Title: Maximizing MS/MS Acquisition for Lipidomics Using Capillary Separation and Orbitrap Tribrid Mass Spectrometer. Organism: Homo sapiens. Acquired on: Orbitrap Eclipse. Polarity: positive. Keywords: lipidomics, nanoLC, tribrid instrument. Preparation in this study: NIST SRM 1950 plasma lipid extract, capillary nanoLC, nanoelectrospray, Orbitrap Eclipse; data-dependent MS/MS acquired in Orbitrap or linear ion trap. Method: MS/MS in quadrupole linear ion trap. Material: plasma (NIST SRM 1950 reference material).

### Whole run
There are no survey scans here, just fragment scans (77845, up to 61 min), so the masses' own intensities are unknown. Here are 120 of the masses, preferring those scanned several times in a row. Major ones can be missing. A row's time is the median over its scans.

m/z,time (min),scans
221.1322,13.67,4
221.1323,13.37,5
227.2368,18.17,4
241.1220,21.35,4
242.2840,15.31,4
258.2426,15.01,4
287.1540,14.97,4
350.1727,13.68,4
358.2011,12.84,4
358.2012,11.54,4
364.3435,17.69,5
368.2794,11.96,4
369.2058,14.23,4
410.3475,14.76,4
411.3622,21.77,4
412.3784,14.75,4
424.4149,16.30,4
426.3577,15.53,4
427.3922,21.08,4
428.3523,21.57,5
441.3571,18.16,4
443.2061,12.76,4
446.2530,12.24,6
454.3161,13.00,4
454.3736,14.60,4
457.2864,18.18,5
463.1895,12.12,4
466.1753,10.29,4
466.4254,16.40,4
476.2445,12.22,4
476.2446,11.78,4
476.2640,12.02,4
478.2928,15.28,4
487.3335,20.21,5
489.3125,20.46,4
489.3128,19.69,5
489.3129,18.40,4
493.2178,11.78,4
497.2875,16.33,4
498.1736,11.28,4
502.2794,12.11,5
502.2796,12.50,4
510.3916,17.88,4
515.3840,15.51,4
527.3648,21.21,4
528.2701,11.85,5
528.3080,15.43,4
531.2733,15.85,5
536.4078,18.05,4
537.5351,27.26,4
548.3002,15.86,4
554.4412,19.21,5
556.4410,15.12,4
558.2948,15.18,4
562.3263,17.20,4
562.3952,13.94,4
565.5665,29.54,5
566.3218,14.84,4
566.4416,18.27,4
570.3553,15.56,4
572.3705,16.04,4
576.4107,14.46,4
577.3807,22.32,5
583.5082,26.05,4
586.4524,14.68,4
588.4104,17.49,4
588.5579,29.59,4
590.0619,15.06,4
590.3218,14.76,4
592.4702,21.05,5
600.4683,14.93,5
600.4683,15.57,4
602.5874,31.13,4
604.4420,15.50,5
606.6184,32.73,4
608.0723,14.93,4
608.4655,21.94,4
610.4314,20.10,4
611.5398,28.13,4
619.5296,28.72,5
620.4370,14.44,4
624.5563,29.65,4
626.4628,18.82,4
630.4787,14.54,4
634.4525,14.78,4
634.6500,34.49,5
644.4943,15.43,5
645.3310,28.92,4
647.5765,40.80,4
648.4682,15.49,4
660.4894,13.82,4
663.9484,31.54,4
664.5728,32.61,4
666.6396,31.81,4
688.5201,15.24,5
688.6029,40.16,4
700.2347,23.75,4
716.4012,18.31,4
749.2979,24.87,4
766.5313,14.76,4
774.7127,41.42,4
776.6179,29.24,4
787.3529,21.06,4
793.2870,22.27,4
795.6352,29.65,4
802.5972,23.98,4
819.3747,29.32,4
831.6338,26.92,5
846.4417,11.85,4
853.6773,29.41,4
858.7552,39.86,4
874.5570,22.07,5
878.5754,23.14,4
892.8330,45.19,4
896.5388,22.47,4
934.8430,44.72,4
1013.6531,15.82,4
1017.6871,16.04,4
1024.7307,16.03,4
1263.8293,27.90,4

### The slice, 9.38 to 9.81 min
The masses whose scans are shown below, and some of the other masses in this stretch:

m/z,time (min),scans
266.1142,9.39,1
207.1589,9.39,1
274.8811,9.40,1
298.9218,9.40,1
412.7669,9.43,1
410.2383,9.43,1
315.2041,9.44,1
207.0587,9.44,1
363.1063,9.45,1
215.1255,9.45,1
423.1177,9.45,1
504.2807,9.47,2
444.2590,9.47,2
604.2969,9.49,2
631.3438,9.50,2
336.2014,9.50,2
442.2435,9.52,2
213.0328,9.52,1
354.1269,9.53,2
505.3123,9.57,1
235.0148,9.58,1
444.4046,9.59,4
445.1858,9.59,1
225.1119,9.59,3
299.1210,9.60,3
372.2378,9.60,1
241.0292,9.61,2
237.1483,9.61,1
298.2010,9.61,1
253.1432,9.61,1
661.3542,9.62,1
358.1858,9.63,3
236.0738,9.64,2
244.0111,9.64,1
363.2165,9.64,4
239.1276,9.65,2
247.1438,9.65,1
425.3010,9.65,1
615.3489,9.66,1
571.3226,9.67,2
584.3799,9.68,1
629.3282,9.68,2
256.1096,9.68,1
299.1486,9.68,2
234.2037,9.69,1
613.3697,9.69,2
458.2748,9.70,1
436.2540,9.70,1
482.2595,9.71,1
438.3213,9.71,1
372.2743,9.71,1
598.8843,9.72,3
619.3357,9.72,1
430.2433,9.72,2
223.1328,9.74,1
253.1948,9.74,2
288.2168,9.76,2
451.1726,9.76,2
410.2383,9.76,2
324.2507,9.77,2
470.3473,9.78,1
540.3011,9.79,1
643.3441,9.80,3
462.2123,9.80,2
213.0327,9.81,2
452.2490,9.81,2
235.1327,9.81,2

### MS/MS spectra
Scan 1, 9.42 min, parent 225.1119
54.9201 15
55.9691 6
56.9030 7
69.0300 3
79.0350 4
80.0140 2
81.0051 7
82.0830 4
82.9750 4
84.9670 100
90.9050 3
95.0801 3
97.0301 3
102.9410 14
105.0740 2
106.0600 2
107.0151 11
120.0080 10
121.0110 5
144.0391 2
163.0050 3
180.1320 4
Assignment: Ion formula C12H17O4+; adduct and structure open. This scan alone may not settle the call. Much of the strong signal is not assigned to this ion.

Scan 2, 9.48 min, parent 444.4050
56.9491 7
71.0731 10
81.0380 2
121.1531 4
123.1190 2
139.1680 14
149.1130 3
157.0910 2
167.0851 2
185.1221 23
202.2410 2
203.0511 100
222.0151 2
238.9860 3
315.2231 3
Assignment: Ion formula C26H54NO4+; adduct and structure open. This scan alone may not settle the call.

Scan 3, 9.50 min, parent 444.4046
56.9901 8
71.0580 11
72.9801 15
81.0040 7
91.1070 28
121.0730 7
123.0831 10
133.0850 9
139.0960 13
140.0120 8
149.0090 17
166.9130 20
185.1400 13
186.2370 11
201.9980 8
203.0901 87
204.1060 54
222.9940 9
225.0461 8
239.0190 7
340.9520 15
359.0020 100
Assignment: Best ion formula, uncertain: C26H54NO4+. Much of the strong signal is not assigned to this ion.

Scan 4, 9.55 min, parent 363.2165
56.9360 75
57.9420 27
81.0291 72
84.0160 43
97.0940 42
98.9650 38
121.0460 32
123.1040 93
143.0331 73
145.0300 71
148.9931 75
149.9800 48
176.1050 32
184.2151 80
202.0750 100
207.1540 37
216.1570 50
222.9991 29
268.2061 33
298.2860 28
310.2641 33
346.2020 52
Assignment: Best ion formula, uncertain: C21H31O5+. Much of the strong signal is not assigned to this ion.

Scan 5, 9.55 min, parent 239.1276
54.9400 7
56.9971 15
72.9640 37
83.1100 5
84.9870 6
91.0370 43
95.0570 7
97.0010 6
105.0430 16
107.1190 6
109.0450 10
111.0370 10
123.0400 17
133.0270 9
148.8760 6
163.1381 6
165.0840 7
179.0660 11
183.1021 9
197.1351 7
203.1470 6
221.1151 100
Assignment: Best ion formula, uncertain: C13H19O4+.

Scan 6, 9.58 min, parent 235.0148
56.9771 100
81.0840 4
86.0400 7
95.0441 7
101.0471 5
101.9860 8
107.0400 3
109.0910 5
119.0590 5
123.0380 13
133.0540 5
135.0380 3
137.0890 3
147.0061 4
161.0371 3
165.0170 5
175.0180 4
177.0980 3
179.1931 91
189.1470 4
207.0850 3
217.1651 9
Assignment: Best ion formula, uncertain: C8H8N2NaO3S+.

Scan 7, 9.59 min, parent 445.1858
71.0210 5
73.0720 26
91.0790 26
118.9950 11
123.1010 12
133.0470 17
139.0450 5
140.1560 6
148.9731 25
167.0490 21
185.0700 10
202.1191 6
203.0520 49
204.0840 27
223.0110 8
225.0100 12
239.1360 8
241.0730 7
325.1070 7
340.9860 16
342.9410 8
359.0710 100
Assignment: Likely siloxane background ion. This scan alone may not settle the call.

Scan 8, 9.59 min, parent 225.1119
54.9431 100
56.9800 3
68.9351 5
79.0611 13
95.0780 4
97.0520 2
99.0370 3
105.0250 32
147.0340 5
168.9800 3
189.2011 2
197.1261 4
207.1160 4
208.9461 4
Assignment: Ion formula C12H17O4+; adduct and structure open. This scan alone may not settle the call.

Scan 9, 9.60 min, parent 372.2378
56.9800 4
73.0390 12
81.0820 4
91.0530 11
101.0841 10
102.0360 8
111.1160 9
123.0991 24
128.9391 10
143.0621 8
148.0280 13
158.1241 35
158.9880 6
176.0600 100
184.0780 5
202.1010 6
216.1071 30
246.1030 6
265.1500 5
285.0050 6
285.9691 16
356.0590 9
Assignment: No annotation.

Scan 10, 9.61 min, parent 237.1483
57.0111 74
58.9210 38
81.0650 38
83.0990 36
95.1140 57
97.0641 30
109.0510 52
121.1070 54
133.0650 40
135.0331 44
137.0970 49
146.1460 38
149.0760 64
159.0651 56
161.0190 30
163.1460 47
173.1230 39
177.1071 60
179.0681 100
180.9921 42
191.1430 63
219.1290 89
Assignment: Neutral losses: CH2O2 to 191.1430.

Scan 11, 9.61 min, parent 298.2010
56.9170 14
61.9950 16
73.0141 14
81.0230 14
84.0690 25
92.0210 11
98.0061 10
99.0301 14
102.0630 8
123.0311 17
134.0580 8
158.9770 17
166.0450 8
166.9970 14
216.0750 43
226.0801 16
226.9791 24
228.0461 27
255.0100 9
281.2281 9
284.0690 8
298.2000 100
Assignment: Best ion formula, uncertain: C16H28NO4+. This ion alone may not settle the call. Much of the strong signal is not assigned to this ion.

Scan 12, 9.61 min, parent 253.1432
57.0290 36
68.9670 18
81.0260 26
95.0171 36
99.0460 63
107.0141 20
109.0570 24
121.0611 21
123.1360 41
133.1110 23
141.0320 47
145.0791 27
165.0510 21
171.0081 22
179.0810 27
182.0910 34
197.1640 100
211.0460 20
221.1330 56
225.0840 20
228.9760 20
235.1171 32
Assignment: Unknown.

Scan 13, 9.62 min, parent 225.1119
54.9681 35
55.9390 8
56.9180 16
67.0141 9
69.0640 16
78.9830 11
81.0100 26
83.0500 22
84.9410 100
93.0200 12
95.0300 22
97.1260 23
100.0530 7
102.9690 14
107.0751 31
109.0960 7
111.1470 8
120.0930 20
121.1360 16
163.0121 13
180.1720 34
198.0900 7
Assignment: Ion formula C12H17O4+; adduct and structure open. This scan alone may not settle the call. Much of the strong signal is not assigned to this ion.

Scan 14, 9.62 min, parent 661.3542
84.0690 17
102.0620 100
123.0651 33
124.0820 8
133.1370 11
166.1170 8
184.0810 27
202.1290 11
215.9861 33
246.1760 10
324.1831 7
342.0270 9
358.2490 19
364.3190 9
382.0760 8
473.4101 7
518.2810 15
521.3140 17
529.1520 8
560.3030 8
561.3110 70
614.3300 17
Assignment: No annotation.

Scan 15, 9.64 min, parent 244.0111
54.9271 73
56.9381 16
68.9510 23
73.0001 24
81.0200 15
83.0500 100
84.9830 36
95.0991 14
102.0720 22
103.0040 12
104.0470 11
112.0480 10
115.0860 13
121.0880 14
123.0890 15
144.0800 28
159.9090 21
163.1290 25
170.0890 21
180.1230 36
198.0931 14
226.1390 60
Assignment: Unknown.

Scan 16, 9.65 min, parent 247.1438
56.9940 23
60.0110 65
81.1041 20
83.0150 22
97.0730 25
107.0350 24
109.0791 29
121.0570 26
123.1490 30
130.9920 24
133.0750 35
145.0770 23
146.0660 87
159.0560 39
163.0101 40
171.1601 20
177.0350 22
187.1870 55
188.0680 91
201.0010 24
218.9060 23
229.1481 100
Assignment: Not annotated.

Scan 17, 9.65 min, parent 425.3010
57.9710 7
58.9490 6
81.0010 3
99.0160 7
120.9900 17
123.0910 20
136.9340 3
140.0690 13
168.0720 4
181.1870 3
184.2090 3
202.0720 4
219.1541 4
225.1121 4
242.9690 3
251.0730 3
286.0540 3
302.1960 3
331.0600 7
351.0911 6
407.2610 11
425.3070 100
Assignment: Unknown.

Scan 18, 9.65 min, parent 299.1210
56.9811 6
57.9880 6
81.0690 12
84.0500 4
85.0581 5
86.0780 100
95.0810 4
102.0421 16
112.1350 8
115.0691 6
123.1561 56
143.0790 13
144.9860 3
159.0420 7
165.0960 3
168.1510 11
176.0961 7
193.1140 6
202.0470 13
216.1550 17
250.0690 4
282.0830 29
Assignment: Ion formula C17H19N2OS+; adduct and structure open. This scan alone may not settle the call. Much of the strong signal is not assigned to this ion.

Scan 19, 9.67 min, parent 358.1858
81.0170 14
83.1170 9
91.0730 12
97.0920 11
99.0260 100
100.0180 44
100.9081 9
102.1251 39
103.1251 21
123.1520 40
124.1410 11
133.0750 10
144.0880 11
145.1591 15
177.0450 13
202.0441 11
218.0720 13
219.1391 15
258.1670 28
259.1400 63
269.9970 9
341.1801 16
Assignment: Ion formula C17H28NO7+; adduct and structure open. This scan alone may not settle the call. Much of the strong signal is not assigned to this ion.

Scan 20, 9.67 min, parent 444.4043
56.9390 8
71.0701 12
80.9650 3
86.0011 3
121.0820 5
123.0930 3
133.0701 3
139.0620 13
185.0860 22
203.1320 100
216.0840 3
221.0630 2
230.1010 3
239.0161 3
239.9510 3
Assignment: Best ion formula, uncertain: C26H54NO4+.

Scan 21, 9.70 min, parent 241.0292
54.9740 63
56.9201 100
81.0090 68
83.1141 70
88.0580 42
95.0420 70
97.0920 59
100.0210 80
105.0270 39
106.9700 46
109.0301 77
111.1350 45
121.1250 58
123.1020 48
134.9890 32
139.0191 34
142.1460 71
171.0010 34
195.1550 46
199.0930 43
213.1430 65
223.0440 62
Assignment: Not annotated.

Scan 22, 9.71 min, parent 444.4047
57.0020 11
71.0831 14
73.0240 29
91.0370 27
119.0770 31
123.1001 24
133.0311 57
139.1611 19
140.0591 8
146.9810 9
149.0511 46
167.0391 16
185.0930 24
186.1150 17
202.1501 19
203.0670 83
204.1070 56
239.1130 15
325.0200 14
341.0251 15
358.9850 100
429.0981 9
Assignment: Ion formula C26H54NO4+; adduct and structure open. This scan alone may not settle the call. Much of the strong signal is not assigned to this ion.

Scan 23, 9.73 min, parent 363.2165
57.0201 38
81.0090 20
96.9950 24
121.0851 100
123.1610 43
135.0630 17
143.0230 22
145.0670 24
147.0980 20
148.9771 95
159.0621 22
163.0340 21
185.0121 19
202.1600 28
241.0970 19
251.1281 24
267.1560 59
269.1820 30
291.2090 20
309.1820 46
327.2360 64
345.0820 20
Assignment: Best ion formula, uncertain: C21H31O5+. Much of the strong signal is not assigned to this ion.

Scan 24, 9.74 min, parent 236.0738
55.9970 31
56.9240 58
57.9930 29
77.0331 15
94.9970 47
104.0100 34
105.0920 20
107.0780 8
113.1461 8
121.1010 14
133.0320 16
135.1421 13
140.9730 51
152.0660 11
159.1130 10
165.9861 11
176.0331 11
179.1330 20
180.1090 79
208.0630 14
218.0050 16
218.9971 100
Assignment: Not annotated.

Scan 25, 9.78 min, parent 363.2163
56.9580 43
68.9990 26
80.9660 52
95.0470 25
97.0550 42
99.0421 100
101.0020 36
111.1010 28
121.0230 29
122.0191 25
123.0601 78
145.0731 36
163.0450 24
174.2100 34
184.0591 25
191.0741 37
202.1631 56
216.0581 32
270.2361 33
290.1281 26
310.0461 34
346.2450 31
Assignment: Best ion formula, uncertain: C21H31O5+. This scan alone may not settle the call. Much of the strong signal is not assigned to this ion.

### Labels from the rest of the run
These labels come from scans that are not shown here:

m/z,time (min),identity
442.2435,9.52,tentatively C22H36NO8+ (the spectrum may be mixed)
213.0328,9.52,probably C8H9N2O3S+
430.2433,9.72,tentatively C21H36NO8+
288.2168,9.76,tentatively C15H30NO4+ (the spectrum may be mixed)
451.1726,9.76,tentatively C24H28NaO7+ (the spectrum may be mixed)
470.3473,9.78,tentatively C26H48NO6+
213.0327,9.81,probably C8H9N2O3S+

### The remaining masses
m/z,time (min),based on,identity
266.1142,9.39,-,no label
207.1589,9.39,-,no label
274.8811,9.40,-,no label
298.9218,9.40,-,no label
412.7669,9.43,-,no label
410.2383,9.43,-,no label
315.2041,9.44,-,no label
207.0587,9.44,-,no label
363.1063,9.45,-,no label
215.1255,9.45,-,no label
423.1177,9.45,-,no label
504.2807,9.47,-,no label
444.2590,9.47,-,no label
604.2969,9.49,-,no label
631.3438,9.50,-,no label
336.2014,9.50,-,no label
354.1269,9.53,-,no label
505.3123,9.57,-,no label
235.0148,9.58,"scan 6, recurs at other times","tentatively C8H8N2NaO3S+ (perhaps background, or a peak's tail)"
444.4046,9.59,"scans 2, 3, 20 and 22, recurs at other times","probably C26H54NO4+ (perhaps background, or a peak's tail)"
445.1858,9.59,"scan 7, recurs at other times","probably a siloxane background ion (perhaps background, or a peak's tail)"
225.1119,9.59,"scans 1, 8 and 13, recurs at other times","probably C12H17O4+ (the spectrum may be mixed) (perhaps background, or a peak's tail)"
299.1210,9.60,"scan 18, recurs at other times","probably C17H19N2OS+ (the spectrum may be mixed) (perhaps background, or a peak's tail)"
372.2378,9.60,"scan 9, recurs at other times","no label (perhaps background, or a peak's tail)"
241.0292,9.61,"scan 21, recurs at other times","no label (perhaps background, or a peak's tail)"
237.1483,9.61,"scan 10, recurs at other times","no label (perhaps background, or a peak's tail)"
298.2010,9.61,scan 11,tentatively C16H28NO4+ (the spectrum may be mixed)
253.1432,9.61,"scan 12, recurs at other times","no label (perhaps background, or a peak's tail)"
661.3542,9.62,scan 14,no label
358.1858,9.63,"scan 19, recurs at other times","probably C17H28NO7+ (the spectrum may be mixed) (perhaps background, or a peak's tail)"
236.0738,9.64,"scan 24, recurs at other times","no label (perhaps background, or a peak's tail)"
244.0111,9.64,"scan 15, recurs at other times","no label (perhaps background, or a peak's tail)"
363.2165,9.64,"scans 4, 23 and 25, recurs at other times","tentatively C21H31O5+ (the spectrum may be mixed) (perhaps background, or a peak's tail)"
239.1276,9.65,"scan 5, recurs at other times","tentatively C13H19O4+ (perhaps background, or a peak's tail)"
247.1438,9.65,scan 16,no label
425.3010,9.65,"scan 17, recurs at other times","no label (perhaps background, or a peak's tail)"
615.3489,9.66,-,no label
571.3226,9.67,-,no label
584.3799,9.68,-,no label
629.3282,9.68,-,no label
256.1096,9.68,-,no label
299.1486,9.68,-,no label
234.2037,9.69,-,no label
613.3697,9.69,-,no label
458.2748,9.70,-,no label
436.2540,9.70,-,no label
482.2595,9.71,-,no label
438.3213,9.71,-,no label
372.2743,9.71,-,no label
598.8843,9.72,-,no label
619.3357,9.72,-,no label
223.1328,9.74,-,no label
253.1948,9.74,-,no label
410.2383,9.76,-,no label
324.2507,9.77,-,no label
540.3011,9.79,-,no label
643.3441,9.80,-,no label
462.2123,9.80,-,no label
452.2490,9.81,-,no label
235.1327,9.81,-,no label